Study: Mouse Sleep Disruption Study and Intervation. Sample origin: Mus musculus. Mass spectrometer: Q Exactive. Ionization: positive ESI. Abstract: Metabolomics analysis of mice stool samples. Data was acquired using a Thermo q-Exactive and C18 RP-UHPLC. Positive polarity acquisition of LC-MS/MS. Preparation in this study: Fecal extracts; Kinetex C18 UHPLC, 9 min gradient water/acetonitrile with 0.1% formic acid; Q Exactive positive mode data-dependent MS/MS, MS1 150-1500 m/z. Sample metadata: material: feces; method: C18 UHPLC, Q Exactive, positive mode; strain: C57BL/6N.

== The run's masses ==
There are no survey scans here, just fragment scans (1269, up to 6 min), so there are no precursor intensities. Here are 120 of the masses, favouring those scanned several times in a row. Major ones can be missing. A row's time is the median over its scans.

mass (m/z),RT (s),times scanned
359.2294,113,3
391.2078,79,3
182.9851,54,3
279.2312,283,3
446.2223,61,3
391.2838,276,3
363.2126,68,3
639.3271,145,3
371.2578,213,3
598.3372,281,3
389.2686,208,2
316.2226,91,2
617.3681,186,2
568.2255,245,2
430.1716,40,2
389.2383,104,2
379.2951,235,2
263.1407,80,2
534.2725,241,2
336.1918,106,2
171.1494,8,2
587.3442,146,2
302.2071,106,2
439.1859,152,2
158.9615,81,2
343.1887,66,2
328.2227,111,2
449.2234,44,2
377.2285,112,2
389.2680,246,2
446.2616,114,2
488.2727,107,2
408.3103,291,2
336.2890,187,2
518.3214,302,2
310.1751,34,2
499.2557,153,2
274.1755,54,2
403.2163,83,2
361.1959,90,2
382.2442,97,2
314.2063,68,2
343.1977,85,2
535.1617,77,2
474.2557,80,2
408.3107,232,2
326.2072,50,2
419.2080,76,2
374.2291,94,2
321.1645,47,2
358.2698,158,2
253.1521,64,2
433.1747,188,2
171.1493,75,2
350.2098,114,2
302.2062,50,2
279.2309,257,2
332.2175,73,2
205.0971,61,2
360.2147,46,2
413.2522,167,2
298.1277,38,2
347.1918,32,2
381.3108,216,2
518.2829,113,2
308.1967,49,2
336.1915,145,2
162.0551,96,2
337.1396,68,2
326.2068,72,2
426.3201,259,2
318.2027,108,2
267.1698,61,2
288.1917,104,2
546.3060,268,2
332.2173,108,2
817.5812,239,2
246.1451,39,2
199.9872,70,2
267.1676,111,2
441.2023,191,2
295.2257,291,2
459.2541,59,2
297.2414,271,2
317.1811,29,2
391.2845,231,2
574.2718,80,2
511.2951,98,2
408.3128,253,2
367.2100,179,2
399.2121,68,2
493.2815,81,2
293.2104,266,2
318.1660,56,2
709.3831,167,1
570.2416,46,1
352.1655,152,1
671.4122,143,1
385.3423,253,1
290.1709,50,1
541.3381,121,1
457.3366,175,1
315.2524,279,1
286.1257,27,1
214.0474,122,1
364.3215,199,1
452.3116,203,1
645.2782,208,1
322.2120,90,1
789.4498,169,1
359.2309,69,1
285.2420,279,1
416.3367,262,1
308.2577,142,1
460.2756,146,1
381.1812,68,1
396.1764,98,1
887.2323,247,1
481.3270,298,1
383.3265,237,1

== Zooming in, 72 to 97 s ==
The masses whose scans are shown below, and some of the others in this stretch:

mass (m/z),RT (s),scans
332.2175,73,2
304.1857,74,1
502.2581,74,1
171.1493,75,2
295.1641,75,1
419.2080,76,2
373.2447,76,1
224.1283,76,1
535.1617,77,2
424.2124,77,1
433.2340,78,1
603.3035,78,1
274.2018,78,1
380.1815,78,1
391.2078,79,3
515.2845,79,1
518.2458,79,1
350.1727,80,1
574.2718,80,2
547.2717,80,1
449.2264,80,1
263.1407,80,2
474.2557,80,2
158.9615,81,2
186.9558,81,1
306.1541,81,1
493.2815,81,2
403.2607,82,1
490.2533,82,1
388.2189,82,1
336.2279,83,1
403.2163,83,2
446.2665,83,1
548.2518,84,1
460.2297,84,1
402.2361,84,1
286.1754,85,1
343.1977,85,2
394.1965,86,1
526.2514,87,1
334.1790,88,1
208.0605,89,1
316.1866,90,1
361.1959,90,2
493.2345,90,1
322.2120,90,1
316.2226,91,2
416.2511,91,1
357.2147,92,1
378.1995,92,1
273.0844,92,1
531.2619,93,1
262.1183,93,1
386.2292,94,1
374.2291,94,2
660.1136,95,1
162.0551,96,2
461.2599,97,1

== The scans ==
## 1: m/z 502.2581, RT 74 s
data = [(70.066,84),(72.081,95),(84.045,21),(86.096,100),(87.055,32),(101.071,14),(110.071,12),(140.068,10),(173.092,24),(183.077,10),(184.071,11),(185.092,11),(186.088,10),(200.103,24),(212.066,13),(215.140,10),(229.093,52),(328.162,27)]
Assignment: By mass alone: 101.071 C4H9N2O+, 87.055 C3H7N2O+, 86.096 C5H12N+, 84.045 C4H6NO+, 72.081 C4H10N+, 70.066 C4H8N+.

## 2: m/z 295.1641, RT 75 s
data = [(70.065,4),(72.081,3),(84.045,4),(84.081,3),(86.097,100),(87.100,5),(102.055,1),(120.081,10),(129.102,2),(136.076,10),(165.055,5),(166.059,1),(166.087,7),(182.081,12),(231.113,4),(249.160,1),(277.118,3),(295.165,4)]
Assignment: Tentatively H-Leu-Tyr-OH, CC(C)CC(N)C(=O)NC(Cc1ccc(O)cc1)C(=O)O or a related isomer (C15H22N2O4, [M+H]+). Estimated probability 0.56.
Peak formulas, by exact mass: 84.045 C4H6NO+; 86.097 C5H12N+; 136.076 C8H10NO+; 165.055 C9H9O3+; 166.087 C9H12NO2+; 182.081 C9H12NO3+; 295.165 C15H23N2O4+ precursor

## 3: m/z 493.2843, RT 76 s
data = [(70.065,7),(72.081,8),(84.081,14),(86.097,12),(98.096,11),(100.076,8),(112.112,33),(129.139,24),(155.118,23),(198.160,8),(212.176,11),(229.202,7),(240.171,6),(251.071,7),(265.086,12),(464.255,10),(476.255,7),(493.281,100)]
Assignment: Tentative formulas, best first: C33H37N2O2+, score 0.58; C25H41N4O4S+, score 0.42. Top candidate: [M+H]+ of C33H36N2O2. If C33H37N2O2+: fragment formulas: 476.255 C33H34NO2+, 464.255 C32H34NO2+, 155.118 C8H15N2O+, 129.139 C7H17N2+, 112.112 C7H14N+, 100.076 C5H10NO+, 98.096 C6H12N+, 86.097 C5H12N+, 84.081 C5H10N+, 72.081 C4H10N+, 70.065 C4H8N+.

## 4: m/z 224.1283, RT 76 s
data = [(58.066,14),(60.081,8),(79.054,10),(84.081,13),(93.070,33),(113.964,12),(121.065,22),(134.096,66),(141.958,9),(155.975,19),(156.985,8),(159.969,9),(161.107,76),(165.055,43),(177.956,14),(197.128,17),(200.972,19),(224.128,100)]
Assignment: Ion formula probably C12H18NO3+. A better scan would help confirm this. Estimated probability 0.81.
Peak formulas, by exact mass: 58.066 C3H8N+; 60.081 C3H10N+; 79.054 C6H7+; 84.081 C5H10N+; 93.070 C7H9+; 121.065 C8H9O+; 134.096 C9H12N+ (loss of C3H6O3); 165.055 C9H9O3+ (loss of C3H9N); 224.128 C12H18NO3+ precursor

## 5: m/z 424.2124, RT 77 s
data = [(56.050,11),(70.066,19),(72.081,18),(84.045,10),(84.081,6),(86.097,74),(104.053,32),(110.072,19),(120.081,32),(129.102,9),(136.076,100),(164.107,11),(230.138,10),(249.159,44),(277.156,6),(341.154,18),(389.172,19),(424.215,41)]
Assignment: By mass alone: 86.097 C5H12N+, 84.081 C5H10N+, 84.045 C4H6NO+, 72.081 C4H10N+, 70.066 C4H8N+, 56.050 C3H6N+. Tentative formulas, best first: C17H34N3O7S+, score 0.23.

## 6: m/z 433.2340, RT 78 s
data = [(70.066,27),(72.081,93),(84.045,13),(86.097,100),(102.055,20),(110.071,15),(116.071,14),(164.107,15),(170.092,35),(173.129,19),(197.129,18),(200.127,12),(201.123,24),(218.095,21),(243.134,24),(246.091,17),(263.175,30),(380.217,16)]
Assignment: By mass alone: 116.071 C5H10NO2+, 102.055 C4H8NO2+, 86.097 C5H12N+, 84.045 C4H6NO+, 72.081 C4H10N+, 70.066 C4H8N+. Tentative formulas, best first: C23H33N2O6+, score 0.22.

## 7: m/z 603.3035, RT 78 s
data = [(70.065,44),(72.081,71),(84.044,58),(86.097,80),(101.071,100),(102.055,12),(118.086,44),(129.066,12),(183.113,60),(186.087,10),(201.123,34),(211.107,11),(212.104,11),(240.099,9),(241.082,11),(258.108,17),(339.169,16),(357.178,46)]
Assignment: C25H43N6O11+; most likely C25H42N6O11 as [M+H]+. No structure assigned. A better scan would help confirm this. Estimated probability 0.87.
Peak formulas, by exact mass: 70.065 C4H8N+; 72.081 C4H10N+; 84.044 C4H6NO+; 86.097 C5H12N+; 101.071 C4H9N2O+; 102.055 C4H8NO2+; 118.086 C5H12NO2+; 129.066 C5H9N2O2+; 183.113 C9H15N2O2+; 186.087 C7H12N3O3+; 201.123 C9H17N2O3+; 211.107 C10H15N2O3+; 212.104 C9H14N3O3+; 240.099 C10H14N3O4+; 258.108 C10H16N3O5+; 339.169 C15H23N4O5+

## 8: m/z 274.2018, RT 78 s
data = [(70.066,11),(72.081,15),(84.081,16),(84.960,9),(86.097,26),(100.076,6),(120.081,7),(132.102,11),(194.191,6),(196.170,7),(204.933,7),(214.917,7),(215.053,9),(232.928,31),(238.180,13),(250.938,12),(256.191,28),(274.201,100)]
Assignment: C14H28NO4+; most likely C14H27NO4 as [M+H]+. No structure assigned. Estimated probability 0.85.
Peak formulas, by exact mass: 70.066 C4H8N+; 72.081 C4H10N+; 84.081 C5H10N+; 86.097 C5H12N+; 100.076 C5H10NO+; 132.102 C6H14NO2+; 194.191 C13H24N+ (loss of CH4O4); 196.170 C12H22NO+ (loss of C2H6O3); 238.180 C14H24NO2+ (loss of 2 H2O); 256.191 C14H26NO3+ (loss of H2O); 274.201 C14H28NO4+ precursor

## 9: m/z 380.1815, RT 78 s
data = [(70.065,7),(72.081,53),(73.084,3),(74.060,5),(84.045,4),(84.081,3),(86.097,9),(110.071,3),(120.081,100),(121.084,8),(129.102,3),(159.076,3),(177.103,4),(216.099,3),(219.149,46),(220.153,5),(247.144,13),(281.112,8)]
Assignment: Tentatively Val-Phe-Asp, CC(C)C(N)C(=O)NC(Cc1ccccc1)C(=O)NC(CC(=O)O)C(=O)O or a related isomer (C18H25N3O6, [M+H]+). Estimated probability 0.63.
Peak formulas, by exact mass: 70.065 C4H8N+; 72.081 C4H10N+; 74.060 C3H8NO+; 84.045 C4H6NO+; 86.097 C5H12N+; 177.103 C10H13N2O+; 219.149 C13H19N2O+; 247.144 C14H19N2O2+; 281.112 C13H17N2O5+ (loss of C5H9NO)

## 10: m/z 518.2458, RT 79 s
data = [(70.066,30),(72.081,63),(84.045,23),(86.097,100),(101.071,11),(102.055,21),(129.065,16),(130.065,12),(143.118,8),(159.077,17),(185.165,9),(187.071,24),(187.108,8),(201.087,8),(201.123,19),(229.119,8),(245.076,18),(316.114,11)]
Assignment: Ion formula probably C21H36N5O10+. Estimated probability 0.75.
Peak formulas, by exact mass: 70.066 C4H8N+; 72.081 C4H10N+; 84.045 C4H6NO+; 86.097 C5H12N+; 101.071 C4H9N2O+; 102.055 C4H8NO2+; 129.065 C5H9N2O2+; 130.065 C9H8N+; 143.118 C7H15N2O+; 159.077 C6H11N2O3+; 185.165 C10H21N2O+; 187.071 C7H11N2O4+; 187.108 C8H15N2O3+; 201.087 C8H13N2O4+; 201.123 C9H17N2O3+; 229.119 C10H17N2O4+; 245.076 C9H13N2O6+; 316.114 C12H18N3O7+

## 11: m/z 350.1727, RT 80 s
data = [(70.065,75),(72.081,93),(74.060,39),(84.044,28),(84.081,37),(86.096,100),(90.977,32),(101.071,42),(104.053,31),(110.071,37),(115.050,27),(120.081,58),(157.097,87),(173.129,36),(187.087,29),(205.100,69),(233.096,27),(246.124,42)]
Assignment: C14H28N3O5S+; most likely C14H27N3O5S as [M+H]+. No structure assigned. Estimated probability 0.74.
Peak formulas, by exact mass: 70.065 C4H8N+; 72.081 C4H10N+; 74.060 C3H8NO+; 84.044 C4H6NO+; 84.081 C5H10N+; 86.096 C5H12N+; 101.071 C4H9N2O+; 104.053 C4H10NS+; 110.071 C5H8N3+; 115.050 C4H7N2O2+; 157.097 C7H13N2O2+; 173.129 C8H17N2O2+; 187.087 C11H11N2O+; 205.100 C8H17N2O2S+; 233.096 C9H17N2O3S+; 246.124 C13H16N3O2+
Ranked candidates for C14H27N3O5S [M+H]+: 0.16 Val-Thr-Met, CSCCC(NC(=O)C(NC(=O)C(N)C(C)C)C(C)O)C(=O)O; 0.84 other

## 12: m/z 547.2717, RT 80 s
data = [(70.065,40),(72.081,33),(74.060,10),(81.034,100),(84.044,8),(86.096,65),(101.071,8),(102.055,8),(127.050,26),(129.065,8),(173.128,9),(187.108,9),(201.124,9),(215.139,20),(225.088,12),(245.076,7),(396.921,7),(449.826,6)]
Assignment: By mass alone: 102.055 C4H8NO2+, 101.071 C4H9N2O+, 86.096 C5H12N+, 84.044 C4H6NO+, 74.060 C3H8NO+, 72.081 C4H10N+, 70.065 C4H8N+.

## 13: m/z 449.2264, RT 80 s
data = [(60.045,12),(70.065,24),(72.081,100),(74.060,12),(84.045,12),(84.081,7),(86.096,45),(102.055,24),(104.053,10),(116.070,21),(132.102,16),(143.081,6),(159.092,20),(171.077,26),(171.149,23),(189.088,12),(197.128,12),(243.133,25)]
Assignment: By mass alone: 116.070 C5H10NO2+, 102.055 C4H8NO2+, 86.096 C5H12N+, 84.081 C5H10N+, 84.045 C4H6NO+, 74.060 C3H8NO+, 72.081 C4H10N+, 70.065 C4H8N+, 60.045 C2H6NO+. Tentative formulas, best first: C23H33N2O7+, score 0.12.

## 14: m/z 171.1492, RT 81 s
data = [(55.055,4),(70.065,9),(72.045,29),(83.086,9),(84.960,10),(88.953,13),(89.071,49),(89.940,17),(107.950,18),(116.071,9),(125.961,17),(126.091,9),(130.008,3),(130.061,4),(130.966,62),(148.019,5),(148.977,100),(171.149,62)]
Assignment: Ion formula probably C9H19N2O+. Some main peaks are unassigned, so the spectrum may be mixed.

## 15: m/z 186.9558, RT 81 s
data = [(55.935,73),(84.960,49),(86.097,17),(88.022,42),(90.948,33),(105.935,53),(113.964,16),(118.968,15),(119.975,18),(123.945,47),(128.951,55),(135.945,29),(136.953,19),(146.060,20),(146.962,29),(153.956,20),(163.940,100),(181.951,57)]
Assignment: Likely inorganic or metal-containing ion. Estimated probability 0.80.

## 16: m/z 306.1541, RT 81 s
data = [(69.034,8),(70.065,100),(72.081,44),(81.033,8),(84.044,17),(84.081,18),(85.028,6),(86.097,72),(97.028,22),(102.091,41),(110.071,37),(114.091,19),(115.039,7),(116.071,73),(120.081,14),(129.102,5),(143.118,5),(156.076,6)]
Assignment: Ion formula probably C13H24NO7+. The call may need more than this one scan. Estimated probability 0.50.
Peak formulas, by exact mass: 69.034 C4H5O+; 70.065 C4H8N+; 72.081 C4H10N+; 81.033 C5H5O+; 84.044 C4H6NO+; 84.081 C5H10N+; 85.028 C4H5O2+; 86.097 C5H12N+; 97.028 C5H5O2+; 102.091 C5H12NO+; 114.091 C6H12NO+; 115.039 C5H7O3+; 116.071 C5H10NO2+

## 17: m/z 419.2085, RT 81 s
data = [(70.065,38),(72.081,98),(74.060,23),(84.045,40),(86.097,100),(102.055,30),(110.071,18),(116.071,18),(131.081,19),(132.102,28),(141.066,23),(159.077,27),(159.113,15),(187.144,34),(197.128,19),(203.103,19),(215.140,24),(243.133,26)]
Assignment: By mass alone: 116.071 C5H10NO2+, 102.055 C4H8NO2+, 86.097 C5H12N+, 84.045 C4H6NO+, 74.060 C3H8NO+, 72.081 C4H10N+, 70.065 C4H8N+.

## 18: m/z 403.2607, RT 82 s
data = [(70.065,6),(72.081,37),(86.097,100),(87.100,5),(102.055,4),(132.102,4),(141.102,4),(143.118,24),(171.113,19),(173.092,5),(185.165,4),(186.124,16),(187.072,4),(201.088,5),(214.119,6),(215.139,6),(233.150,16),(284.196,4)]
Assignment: By mass alone: 86.097 C5H12N+, 72.081 C4H10N+, 70.065 C4H8N+. Tentative formulas, best first: C23H35N2O4+, score 0.11.

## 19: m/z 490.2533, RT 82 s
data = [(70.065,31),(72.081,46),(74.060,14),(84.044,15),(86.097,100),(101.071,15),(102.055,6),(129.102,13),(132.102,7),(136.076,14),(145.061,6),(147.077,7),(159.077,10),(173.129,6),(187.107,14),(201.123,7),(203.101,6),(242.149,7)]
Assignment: By mass alone: 102.055 C4H8NO2+, 101.071 C4H9N2O+, 86.097 C5H12N+, 84.044 C4H6NO+, 74.060 C3H8NO+, 72.081 C4H10N+, 70.065 C4H8N+.

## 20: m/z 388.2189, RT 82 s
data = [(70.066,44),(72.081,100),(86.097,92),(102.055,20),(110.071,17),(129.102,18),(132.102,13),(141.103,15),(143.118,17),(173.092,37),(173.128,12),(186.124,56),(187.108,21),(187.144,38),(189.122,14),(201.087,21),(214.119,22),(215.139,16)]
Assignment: C16H30N5O6+; most likely C16H29N5O6 as [M+H]+. No structure assigned. A better scan would help confirm this. Estimated probability 0.82.
Peak formulas, by exact mass: 70.066 C4H8N+; 72.081 C4H10N+; 86.097 C5H12N+; 102.055 C4H8NO2+; 110.071 C5H8N3+; 129.102 C6H13N2O+; 132.102 C6H14NO2+; 141.103 C7H13N2O+; 143.118 C7H15N2O+; 173.092 C7H13N2O3+; 173.128 C8H17N2O2+; 186.124 C8H16N3O2+; 187.108 C8H15N2O3+; 187.144 C9H19N2O2+; 189.122 C8H17N2O3+; 201.087 C8H13N2O4+; 214.119 C9H16N3O3+; 215.139 C10H19N2O3+

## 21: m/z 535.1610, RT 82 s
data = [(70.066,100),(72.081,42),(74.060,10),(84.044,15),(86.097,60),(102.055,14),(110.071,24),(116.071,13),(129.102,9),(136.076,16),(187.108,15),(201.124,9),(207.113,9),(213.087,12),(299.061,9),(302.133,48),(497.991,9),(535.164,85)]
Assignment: By mass alone: 116.071 C5H10NO2+, 102.055 C4H8NO2+, 86.097 C5H12N+, 84.044 C4H6NO+, 74.060 C3H8NO+, 72.081 C4H10N+, 70.066 C4H8N+.

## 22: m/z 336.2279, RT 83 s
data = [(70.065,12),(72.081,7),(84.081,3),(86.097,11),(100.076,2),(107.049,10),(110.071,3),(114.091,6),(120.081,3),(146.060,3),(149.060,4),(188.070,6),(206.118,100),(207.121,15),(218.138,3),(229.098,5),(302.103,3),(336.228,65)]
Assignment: C18H30N3O3+; most likely C18H29N3O3 as [M+H]+. No structure assigned. Estimated probability 0.75.
Peak formulas, by exact mass: 70.065 C4H8N+; 72.081 C4H10N+; 86.097 C5H12N+; 107.049 C7H7O+; 114.091 C6H12NO+; 206.118 C12H16NO2+; 336.228 C18H30N3O3+ precursor
Ranked candidates for C18H29N3O3 [M+H]+: 0.15 CC(=O)NCCCCNCCCNC(=O)CCc1ccc(O)cc1 (in silico); 0.03 CC(=O)NCCCNCCCCNC(=O)CCc1ccc(O)cc1 (in silico); 0.82 other

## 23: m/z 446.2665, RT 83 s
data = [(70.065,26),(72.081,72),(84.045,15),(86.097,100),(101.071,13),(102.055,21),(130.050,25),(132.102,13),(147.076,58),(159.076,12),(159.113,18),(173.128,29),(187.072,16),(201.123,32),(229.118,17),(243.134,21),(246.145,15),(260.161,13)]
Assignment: By mass alone: 130.050 C5H8NO3+, 102.055 C4H8NO2+, 101.071 C4H9N2O+, 86.097 C5H12N+, 84.045 C4H6NO+, 72.081 C4H10N+, 70.065 C4H8N+.

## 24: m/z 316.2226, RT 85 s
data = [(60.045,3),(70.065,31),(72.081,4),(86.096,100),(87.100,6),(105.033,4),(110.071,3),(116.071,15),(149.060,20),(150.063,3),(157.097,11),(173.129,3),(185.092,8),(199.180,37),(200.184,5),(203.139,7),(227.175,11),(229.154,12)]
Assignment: C15H30N3O4+; most likely C15H29N3O4 as [M+H]+. No structure assigned. A better scan would help confirm this. Estimated probability 0.90.
Peak formulas, by exact mass: 70.065 C4H8N+; 86.096 C5H12N+; 116.071 C5H10NO2+; 149.060 C9H9O2+; 157.097 C7H13N2O2+; 185.092 C8H13N2O3+; 199.180 C11H23N2O+; 203.139 C9H19N2O3+; 227.175 C12H23N2O2+ (loss of C3H7NO2); 229.154 C11H21N2O3+ (loss of C4H9NO)

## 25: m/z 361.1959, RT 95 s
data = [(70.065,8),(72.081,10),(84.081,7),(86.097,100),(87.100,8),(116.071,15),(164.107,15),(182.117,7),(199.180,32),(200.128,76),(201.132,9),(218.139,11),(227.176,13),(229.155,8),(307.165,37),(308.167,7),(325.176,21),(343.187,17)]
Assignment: C16H29N2O7+; most likely C16H28N2O7 as [M+H]+. No structure assigned. Estimated probability 0.90. Class: Carboxylic acids and derivatives.
Peak formulas, by exact mass: 70.065 C4H8N+; 72.081 C4H10N+; 84.081 C5H10N+; 86.097 C5H12N+; 116.071 C5H10NO2+; 164.107 C10H14NO+; 182.117 C10H16NO2+; 199.180 C11H23N2O+; 200.128 C10H18NO3+; 218.139 C10H20NO4+; 227.176 C12H23N2O2+; 229.155 C11H21N2O3+; 307.165 C16H23N2O4+ (loss of 3 H2O); 325.176 C16H25N2O5+ (loss of 2 H2O); 343.187 C16H27N2O6+ (loss of H2O)

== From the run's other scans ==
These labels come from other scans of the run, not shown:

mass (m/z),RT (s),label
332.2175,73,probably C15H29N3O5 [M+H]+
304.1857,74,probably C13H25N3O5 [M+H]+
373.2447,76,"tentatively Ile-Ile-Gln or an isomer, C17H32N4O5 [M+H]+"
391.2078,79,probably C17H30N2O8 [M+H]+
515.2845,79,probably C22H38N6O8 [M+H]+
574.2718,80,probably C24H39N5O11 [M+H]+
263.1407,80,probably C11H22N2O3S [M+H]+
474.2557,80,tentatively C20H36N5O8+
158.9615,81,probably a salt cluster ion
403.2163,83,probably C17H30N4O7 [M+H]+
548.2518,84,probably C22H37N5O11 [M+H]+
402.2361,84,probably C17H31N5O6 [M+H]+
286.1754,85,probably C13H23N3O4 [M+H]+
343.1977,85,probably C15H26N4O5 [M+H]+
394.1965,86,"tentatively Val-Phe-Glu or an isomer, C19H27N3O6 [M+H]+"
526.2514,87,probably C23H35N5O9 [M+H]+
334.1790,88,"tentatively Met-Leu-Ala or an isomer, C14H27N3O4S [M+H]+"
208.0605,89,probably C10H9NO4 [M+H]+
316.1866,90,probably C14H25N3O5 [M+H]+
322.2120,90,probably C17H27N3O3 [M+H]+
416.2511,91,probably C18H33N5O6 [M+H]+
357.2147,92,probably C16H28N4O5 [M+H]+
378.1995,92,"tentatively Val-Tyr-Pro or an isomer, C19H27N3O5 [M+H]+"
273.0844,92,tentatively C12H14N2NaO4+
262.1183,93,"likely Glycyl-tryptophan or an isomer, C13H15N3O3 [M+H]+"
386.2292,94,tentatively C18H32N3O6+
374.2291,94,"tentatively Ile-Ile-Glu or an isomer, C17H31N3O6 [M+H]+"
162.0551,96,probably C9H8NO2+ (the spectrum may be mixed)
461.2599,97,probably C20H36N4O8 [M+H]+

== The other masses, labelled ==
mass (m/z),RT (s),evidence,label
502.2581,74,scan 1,unknown
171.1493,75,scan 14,tentatively C9H19N2O+ (the spectrum may be mixed)
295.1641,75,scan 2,"tentatively H-Leu-Tyr-OH or an isomer, C15H22N2O4 [M+H]+"
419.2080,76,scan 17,unknown
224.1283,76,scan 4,tentatively C12H18NO3+
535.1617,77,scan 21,unknown
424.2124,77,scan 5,unknown
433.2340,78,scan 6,unknown
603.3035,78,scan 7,probably C25H42N6O11 [M+H]+
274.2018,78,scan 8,probably C14H27NO4 [M+H]+
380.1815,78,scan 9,"tentatively Val-Phe-Asp or an isomer, C18H25N3O6 [M+H]+"
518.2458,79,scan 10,tentatively C21H36N5O10+
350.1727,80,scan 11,probably C14H27N3O5S [M+H]+
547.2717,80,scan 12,unknown
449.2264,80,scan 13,unknown
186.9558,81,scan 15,probably an inorganic or metal-containing ion
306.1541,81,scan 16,tentatively C13H24NO7+
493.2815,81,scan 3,unknown
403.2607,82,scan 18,unknown
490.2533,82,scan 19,unknown
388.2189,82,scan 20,probably C16H29N5O6 [M+H]+
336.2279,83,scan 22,probably C18H29N3O3 [M+H]+
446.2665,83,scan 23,unknown
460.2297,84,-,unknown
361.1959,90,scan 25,probably C16H28N2O7 [M+H]+
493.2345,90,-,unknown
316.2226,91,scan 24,probably C15H29N3O4 [M+H]+
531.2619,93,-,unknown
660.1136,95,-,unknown